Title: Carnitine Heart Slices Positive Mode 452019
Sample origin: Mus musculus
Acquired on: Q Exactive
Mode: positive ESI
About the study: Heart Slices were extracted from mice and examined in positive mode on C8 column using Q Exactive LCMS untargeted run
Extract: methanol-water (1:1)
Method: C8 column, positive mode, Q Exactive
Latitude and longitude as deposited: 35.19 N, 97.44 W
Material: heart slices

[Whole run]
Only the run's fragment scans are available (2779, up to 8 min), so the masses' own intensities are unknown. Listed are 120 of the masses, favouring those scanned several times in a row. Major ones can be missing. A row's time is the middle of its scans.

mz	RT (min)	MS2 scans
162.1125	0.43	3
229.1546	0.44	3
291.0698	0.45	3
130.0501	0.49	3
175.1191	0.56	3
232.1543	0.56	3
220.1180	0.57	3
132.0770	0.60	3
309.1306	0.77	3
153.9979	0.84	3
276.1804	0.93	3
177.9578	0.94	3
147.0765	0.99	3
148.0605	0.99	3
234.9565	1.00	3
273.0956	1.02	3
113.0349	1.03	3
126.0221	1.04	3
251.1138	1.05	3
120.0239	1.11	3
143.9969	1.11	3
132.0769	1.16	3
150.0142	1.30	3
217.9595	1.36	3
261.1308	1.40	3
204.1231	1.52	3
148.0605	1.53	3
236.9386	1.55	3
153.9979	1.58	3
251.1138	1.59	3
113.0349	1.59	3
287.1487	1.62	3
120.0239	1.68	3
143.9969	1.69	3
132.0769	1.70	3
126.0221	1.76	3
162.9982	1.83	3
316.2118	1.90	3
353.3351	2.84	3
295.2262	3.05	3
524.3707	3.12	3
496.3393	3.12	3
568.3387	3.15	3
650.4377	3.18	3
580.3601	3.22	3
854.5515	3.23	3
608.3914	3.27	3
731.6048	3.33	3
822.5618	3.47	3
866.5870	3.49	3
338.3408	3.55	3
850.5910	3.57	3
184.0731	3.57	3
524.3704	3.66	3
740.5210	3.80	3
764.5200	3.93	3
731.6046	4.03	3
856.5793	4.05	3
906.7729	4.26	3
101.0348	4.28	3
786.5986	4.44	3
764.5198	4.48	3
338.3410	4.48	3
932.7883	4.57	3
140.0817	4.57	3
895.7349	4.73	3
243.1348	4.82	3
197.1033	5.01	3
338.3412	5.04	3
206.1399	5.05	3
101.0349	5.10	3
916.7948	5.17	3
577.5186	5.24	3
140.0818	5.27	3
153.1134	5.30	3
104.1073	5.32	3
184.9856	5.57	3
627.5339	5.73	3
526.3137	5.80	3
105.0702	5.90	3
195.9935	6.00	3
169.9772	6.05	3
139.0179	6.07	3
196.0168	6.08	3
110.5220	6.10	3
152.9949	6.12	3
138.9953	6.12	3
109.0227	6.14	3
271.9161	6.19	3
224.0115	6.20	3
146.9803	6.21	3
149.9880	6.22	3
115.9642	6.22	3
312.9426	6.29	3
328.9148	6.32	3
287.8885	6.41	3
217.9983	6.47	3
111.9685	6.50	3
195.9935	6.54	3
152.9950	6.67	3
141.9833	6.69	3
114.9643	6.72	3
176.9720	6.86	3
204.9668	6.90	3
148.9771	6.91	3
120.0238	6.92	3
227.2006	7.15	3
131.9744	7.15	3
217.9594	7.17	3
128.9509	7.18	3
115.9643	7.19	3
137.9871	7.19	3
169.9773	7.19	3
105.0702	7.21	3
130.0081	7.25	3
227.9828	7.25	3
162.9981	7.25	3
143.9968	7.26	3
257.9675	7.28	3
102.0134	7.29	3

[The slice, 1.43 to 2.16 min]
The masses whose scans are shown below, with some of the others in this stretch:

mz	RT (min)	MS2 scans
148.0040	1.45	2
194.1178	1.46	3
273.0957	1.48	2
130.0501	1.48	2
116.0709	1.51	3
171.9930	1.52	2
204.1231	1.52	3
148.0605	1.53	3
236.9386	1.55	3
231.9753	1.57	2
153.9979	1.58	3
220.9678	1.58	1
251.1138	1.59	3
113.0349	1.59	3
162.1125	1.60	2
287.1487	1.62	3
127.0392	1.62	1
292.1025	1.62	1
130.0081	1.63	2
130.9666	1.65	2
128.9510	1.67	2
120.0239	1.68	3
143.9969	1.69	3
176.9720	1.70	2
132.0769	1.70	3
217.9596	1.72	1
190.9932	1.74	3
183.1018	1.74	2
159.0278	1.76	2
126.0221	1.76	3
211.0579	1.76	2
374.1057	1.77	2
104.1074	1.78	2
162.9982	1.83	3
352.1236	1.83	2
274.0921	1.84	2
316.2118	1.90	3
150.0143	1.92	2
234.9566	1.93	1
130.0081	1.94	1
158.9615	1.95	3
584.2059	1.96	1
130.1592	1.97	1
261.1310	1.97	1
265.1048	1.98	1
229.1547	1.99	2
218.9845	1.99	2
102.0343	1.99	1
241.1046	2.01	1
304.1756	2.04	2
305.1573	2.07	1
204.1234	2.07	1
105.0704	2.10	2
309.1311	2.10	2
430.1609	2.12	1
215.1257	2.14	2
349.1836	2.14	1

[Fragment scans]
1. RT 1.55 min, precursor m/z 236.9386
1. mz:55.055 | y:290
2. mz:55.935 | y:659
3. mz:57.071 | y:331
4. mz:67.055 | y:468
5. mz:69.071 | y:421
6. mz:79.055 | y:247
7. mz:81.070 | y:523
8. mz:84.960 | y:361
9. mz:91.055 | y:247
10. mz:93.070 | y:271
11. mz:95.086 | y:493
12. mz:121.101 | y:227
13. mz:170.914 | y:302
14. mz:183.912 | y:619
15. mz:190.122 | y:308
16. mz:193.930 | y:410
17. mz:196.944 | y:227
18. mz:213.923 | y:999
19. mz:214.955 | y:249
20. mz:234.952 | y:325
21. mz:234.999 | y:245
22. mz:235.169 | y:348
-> Likely inorganic or metal-containing ion. A better scan would help confirm this.

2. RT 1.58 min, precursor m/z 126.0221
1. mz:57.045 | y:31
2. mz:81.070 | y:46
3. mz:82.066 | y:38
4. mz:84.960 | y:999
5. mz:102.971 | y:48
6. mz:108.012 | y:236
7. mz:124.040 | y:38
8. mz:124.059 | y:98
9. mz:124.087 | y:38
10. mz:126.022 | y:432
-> Composition C2H8NO3S+; not identified further. Some main peaks are unassigned, so the spectrum may be mixed.

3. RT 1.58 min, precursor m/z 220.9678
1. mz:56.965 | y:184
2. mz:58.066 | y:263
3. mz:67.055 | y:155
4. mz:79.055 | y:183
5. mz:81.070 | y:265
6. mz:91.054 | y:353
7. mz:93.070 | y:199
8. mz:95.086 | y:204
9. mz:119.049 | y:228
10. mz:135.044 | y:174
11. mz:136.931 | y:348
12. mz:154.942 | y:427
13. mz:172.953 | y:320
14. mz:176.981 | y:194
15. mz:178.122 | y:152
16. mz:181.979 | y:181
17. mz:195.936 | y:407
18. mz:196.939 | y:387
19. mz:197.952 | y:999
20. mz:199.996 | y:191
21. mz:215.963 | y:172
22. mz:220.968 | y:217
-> Probably not a sample metabolite as such: iron adduct ion, FeC4H9N2O3S+. A better scan would help confirm this.

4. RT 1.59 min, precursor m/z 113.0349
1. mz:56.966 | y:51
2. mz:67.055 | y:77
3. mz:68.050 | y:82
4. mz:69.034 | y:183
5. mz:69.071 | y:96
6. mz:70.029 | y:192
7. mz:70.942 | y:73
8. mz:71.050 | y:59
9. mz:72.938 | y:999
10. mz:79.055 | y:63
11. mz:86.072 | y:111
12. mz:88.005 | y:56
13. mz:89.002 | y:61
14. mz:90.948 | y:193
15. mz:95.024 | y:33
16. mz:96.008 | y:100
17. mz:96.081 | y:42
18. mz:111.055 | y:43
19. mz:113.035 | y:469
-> Composition C4H5N2O2+; not identified further. A better scan would help confirm this.

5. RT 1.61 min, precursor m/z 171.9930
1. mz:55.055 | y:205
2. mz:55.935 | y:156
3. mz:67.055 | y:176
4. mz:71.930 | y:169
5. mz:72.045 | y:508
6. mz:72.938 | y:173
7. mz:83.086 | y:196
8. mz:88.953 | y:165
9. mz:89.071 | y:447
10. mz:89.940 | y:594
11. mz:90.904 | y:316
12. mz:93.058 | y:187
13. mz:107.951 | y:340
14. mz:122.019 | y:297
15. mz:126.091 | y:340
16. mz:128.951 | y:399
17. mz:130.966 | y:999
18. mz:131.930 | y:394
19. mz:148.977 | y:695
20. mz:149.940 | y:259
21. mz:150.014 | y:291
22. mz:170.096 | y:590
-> Likely inorganic or metal-containing ion. A better scan would help confirm this.

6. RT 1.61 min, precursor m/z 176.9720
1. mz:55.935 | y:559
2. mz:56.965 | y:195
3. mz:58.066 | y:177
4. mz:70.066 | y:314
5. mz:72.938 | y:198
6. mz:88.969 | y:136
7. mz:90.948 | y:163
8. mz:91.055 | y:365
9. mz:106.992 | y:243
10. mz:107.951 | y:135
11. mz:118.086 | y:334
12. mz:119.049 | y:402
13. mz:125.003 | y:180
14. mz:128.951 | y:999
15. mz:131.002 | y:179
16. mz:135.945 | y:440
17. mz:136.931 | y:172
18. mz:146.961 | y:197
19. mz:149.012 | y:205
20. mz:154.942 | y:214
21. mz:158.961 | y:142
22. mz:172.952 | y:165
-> Likely inorganic or metal-containing ion.

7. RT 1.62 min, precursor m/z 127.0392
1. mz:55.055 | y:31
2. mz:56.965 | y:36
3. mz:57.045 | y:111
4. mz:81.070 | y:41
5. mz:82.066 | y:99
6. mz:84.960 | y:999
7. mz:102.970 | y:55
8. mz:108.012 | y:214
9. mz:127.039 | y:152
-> Ion formula probably C6H7O3+. The call may need more than this one scan. Some main peaks are unassigned, so the spectrum may be mixed.

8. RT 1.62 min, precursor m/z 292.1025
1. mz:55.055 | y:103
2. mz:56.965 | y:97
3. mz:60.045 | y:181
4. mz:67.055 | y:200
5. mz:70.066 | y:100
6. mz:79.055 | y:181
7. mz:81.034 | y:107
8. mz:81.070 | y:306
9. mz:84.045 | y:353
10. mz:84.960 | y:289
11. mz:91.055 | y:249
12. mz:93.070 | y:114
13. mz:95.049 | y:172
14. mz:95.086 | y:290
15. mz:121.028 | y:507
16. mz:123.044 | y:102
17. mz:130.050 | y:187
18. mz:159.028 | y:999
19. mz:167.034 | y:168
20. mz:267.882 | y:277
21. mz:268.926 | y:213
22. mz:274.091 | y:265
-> Composition C11H18NO8+; not identified further. A better scan would help confirm this.
Peak formulas, by exact mass: 55.055 C4H7+; 60.045 C2H6NO+; 67.055 C5H7+; 70.066 C4H8N+; 79.055 C6H7+; 81.034 C5H5O+; 81.070 C6H9+; 84.045 C4H6NO+; 91.055 C7H7+; 93.070 C7H9+; 95.049 C6H7O+; 95.086 C7H11+; 121.028 C7H5O2+; 123.044 C7H7O2+; 130.050 C5H8NO3+; 167.034 C8H7O4+

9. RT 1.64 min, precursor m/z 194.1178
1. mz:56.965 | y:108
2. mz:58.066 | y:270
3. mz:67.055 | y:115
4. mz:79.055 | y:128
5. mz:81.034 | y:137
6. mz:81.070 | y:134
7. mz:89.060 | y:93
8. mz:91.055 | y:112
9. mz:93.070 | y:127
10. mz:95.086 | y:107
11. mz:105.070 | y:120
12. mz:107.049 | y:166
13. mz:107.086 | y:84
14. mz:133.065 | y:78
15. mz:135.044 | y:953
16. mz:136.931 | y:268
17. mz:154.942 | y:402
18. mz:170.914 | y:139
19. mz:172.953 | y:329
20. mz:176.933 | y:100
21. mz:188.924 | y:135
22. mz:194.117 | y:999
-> Likely formula C11H15NO2 ([M+H]+, ion C11H16NO2+).
Peak formulas, by exact mass: 58.066 C3H8N+; 67.055 C5H7+; 79.055 C6H7+; 81.034 C5H5O+; 81.070 C6H9+; 91.055 C7H7+; 93.070 C7H9+; 95.086 C7H11+; 105.070 C8H9+; 107.049 C7H7O+; 107.086 C8H11+; 133.065 C9H9O+; 135.044 C8H7O2+; 194.117 precursor

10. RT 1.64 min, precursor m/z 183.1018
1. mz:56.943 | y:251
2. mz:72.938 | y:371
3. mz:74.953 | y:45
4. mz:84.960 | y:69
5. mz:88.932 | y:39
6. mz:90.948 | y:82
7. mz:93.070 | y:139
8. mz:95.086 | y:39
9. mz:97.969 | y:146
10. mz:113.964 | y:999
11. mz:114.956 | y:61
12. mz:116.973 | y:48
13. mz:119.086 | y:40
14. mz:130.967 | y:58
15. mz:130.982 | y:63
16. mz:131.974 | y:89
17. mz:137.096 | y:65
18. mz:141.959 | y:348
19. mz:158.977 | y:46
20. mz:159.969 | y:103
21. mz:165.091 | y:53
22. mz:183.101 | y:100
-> Ion formula probably C10H15O3+. The call may need more than this one scan. Some main peaks are unassigned, so the spectrum may be mixed.

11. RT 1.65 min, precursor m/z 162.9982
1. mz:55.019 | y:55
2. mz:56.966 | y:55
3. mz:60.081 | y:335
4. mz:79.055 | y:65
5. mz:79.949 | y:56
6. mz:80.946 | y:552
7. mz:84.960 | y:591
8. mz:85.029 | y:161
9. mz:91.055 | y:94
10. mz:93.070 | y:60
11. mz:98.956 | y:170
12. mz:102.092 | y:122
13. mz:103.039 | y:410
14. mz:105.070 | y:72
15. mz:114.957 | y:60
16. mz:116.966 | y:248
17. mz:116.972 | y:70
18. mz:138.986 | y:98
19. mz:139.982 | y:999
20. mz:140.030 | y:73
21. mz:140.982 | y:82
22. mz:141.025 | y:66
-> Likely inorganic or metal-containing ion. A better scan would help confirm this.

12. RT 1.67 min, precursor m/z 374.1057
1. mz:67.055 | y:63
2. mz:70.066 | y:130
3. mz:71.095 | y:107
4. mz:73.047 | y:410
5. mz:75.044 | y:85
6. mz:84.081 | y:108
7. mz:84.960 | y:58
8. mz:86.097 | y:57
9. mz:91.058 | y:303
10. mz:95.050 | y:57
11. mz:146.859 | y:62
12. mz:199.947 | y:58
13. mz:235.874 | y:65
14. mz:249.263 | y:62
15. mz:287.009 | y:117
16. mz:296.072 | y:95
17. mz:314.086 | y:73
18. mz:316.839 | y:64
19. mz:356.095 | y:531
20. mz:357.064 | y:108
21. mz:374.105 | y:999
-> Composition C13H21NNaO10+; not identified further. A better scan would help confirm this.

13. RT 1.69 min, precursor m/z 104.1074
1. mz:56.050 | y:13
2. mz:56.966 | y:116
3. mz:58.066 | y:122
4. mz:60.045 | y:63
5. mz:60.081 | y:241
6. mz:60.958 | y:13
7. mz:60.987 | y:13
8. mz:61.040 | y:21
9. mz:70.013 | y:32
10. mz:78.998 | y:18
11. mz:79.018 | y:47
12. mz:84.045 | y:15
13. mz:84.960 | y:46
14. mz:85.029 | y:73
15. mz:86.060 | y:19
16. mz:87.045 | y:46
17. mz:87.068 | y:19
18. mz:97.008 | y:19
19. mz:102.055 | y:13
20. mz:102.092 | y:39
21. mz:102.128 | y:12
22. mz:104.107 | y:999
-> Ion formula probably C5H14NO+.
Peak formulas, by exact mass: 56.050 C3H6N+; 58.066 C3H8N+; 60.045 C2H6NO+; 60.081 C3H10N+; 104.107 precursor

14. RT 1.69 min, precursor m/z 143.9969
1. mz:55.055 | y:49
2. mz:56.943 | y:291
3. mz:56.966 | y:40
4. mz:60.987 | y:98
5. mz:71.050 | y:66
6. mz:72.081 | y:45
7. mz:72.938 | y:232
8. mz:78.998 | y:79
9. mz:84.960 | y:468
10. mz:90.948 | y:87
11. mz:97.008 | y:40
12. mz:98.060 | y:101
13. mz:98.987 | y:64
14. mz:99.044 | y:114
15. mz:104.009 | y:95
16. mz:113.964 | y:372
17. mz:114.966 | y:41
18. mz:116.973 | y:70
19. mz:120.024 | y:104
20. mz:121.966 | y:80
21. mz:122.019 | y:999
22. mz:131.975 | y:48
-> Likely inorganic or metal-containing ion. A better scan would help confirm this.

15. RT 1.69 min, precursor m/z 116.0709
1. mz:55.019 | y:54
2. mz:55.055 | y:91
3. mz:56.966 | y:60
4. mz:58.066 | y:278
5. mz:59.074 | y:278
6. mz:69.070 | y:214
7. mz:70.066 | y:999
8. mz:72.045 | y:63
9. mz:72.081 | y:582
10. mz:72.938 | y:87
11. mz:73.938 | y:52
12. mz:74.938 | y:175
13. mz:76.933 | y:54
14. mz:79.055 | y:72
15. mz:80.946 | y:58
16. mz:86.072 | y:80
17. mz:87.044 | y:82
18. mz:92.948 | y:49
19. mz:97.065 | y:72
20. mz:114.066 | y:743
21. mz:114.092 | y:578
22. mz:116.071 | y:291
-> Tentatively Proline, O=C(O)C1CCCN1 (C5H9NO2, [M+H]+). Likely class: Carboxylic acids and derivatives.
Chance of each structure for C5H9NO2 [M+H]+: Proline, O=C(O)C1CCCN1 (65%); 2-imino-3-methylbutanoic acid, CC(C)C(=N)C(=O)O (4%); 2-(prop-1-enylamino)acetic acid, CC=CNCC(=O)O (3%); none of these (28%)
Peak formulas, by exact mass: 55.019 C3H3O+; 55.055 C4H7+; 58.066 C3H8N+; 70.066 C4H8N+; 72.045 C3H6NO+; 72.081 C4H10N+; 87.044 C4H7O2+; 116.071 precursor

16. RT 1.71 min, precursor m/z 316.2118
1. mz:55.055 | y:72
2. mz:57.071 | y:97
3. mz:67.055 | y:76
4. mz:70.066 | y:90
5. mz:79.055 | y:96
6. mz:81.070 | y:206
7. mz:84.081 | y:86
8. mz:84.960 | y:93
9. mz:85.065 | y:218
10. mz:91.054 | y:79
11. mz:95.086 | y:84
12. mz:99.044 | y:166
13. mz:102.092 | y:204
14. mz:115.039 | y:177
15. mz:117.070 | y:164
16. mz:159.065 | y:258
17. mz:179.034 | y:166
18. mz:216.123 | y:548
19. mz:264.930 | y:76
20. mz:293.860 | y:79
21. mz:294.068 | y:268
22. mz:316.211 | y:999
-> Tentatively COC(=O)CCC(=O)OCCN1C(C)(C)CC(O)CC1(C)C (C16H29NO5, [M+H]+).
Chance of each structure for C16H29NO5 [M+H]+: COC(=O)CCC(=O)OCCN1C(C)(C)CC(O)CC1(C)C (68%); none of these (32%)
Peak formulas, by exact mass: 55.055 C4H7+; 57.071 C4H9+; 67.055 C5H7+; 70.066 C4H8N+; 79.055 C6H7+; 81.070 C6H9+; 84.081 C5H10N+; 85.065 C5H9O+; 91.054 C7H7+; 95.086 C7H11+; 99.044 C5H7O2+; 102.092 C5H12NO+; 115.039 C5H7O3+; 117.070 C9H9+; 159.065 C7H11O4+; 216.123 C10H18NO4+; 316.211 precursor

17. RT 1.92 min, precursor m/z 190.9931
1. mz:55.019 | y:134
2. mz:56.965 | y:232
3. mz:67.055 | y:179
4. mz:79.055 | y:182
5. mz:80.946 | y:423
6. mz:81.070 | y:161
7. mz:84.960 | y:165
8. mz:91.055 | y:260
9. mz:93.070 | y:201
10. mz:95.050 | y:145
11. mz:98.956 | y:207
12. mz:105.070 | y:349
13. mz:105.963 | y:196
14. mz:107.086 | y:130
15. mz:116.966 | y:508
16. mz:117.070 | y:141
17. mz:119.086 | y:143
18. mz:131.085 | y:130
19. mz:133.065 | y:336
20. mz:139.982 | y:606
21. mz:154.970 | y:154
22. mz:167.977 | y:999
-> Likely inorganic or metal-containing ion.

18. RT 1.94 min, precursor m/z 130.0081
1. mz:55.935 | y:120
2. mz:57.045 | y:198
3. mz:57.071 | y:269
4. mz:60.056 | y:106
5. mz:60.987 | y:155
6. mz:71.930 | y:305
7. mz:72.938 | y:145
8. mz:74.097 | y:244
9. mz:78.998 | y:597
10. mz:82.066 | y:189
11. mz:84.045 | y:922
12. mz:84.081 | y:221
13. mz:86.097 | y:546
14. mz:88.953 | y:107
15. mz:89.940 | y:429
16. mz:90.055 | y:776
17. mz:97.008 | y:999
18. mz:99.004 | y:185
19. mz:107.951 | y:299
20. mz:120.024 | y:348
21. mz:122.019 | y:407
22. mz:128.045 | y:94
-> Not annotated.

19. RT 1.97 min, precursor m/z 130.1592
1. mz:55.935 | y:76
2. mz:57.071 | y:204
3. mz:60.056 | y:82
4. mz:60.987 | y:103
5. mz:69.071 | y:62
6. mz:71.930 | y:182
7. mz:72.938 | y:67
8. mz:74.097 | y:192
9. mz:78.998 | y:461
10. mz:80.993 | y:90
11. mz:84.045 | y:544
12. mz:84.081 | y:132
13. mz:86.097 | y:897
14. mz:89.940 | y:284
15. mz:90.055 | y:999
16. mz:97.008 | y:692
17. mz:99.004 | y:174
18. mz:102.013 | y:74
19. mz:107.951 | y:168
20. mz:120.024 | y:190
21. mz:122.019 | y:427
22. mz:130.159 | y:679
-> Ion formula probably C8H20N+. Some main peaks are unassigned, so the spectrum may be mixed.

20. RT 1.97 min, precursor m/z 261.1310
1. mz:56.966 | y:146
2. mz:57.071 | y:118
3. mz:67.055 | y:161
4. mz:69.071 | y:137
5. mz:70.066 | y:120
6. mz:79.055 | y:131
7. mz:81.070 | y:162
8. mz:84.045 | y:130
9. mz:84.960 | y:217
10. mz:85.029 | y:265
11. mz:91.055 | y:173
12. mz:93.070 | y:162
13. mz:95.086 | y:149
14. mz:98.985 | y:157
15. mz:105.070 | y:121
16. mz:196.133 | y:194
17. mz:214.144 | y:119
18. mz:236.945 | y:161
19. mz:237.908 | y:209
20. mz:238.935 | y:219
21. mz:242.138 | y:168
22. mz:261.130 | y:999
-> By mass alone: 105.070 C8H9+, 95.086 C7H11+, 93.070 C7H9+, 91.055 C7H7+, 84.045 C4H6NO+, 81.070 C6H9+, 79.055 C6H7+, 70.066 C4H8N+, 69.071 C5H9+, 67.055 C5H7+, 57.071 C4H9+. Commonly read as 91.055 (benzyl or tropylium), 84.045 (glutamate or glutamine fragment), 70.066 (proline immonium), though other structures fit.

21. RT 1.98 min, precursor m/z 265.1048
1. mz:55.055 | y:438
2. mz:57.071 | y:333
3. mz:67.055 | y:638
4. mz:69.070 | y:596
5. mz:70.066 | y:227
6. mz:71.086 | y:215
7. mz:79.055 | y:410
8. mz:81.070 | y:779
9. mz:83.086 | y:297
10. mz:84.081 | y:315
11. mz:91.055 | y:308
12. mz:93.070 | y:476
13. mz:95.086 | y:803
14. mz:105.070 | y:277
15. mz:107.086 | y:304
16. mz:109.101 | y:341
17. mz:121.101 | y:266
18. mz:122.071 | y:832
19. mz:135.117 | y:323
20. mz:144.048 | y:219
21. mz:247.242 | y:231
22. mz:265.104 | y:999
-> Formula candidates: C10H13N6O3+ 0.09. By mass alone: 135.117 C10H15+, 122.071 C6H8N3+, 121.101 C9H13+, 109.101 C8H13+, 107.086 C8H11+, 105.070 C8H9+, 95.086 C7H11+, 93.070 C7H9+, 91.055 C7H7+, 84.081 C5H10N+, 83.086 C6H11+, 81.070 C6H9+, 79.055 C6H7+, 71.086 C5H11+, 70.066 C4H8N+, 69.070 C5H9+, 67.055 C5H7+, 57.071 C4H9+, 55.055 C4H7+. Commonly read as 91.055 (benzyl or tropylium), 84.081 (lysine or pipecolate immonium), 70.066 (proline immonium), though other structures fit.

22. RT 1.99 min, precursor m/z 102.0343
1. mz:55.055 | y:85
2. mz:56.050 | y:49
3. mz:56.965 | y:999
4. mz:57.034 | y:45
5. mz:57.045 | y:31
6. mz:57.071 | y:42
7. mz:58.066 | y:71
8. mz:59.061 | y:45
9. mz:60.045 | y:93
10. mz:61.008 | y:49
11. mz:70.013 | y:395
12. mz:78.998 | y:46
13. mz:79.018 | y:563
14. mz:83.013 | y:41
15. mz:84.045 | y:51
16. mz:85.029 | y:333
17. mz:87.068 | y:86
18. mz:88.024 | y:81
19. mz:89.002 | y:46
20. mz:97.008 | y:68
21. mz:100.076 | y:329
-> Unknown.

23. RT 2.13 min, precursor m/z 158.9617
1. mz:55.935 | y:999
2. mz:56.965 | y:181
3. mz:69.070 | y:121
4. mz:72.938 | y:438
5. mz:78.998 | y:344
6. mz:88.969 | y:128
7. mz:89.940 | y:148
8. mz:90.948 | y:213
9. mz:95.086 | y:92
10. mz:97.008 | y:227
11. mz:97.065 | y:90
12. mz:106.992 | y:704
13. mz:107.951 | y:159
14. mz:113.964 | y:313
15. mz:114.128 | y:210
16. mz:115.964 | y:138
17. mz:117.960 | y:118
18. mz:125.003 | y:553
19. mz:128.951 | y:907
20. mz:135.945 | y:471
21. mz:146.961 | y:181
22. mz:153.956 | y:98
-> Likely salt cluster ion.

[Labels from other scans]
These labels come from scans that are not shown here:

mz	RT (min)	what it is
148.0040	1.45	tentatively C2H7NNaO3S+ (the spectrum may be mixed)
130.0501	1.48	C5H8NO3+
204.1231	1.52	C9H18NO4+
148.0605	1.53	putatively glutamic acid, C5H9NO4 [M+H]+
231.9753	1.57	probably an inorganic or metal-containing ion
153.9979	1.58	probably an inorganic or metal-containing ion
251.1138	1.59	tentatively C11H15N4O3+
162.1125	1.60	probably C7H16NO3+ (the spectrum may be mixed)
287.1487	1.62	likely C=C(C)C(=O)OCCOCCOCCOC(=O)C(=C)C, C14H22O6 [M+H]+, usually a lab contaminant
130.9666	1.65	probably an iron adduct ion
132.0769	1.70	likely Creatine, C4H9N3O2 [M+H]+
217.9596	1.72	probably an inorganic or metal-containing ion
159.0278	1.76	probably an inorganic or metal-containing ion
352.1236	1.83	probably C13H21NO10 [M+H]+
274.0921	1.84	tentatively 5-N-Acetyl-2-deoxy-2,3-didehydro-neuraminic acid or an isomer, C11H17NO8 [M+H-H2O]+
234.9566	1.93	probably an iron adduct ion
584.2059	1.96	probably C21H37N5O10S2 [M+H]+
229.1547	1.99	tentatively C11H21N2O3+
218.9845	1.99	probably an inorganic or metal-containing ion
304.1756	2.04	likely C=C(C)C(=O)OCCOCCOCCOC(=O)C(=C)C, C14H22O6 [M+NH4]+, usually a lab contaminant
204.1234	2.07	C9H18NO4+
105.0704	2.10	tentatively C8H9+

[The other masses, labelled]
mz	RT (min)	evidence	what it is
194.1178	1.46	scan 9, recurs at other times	probably C11H15NO2 [M+H]+ (perhaps background, or a peak's tail)
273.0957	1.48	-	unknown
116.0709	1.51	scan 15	tentatively Proline, C5H9NO2 [M+H]+
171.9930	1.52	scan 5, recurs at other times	probably an inorganic or metal-containing ion (perhaps background, or a peak's tail)
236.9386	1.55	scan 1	probably an inorganic or metal-containing ion
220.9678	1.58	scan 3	probably an iron adduct ion
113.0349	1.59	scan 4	probably C4H5N2O2+
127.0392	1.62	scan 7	tentatively C6H7O3+ (the spectrum may be mixed)
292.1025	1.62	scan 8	probably C11H18NO8+
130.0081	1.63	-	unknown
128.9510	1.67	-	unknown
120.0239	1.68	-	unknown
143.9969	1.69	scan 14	probably an inorganic or metal-containing ion
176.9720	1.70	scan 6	probably an inorganic or metal-containing ion
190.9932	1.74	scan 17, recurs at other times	probably an inorganic or metal-containing ion (perhaps background, or a peak's tail)
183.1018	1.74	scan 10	tentatively C10H15O3+ (the spectrum may be mixed)
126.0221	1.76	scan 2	probably C2H8NO3S+ (the spectrum may be mixed)
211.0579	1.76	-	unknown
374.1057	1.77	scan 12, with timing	probably [M+Na]+ of the molecule that gives 352.1236 (C13H21NO10)
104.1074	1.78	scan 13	tentatively C5H14NO+
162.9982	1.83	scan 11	probably an inorganic or metal-containing ion
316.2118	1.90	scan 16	tentatively COC(=O)CCC(=O)OCCN1C(C)(C)CC(O)CC1(C)C, C16H29NO5 [M+H]+, usually a lab contaminant
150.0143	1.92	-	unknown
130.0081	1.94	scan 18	unknown
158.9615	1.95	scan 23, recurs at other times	probably a salt cluster ion (perhaps background, or a peak's tail)
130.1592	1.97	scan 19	tentatively C8H20N+ (the spectrum may be mixed)
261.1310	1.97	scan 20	unknown
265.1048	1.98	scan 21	unknown
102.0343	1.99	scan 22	unknown
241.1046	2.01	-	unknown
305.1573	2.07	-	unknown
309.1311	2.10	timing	probably [M+Na]+ of the molecule that gives 304.1756 (likely C=C(C)C(=O)OCCOCCOCCOC(=O)C(=C)C), usually a lab contaminant
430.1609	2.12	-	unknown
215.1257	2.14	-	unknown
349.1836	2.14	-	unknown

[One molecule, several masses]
- At 1.83 min, 2 masses probably come from one molecule, C13H21NO10: 352.1236 [M+H]+ and 374.1057 [M+Na]+.
- At 2.04 min, 2 masses probably come from one molecule, likely C=C(C)C(=O)OCCOCCOCCOC(=O)C(=C)C (C14H22O6), usually a lab contaminant: 304.1756 [M+NH4]+ and 309.1311 [M+Na]+.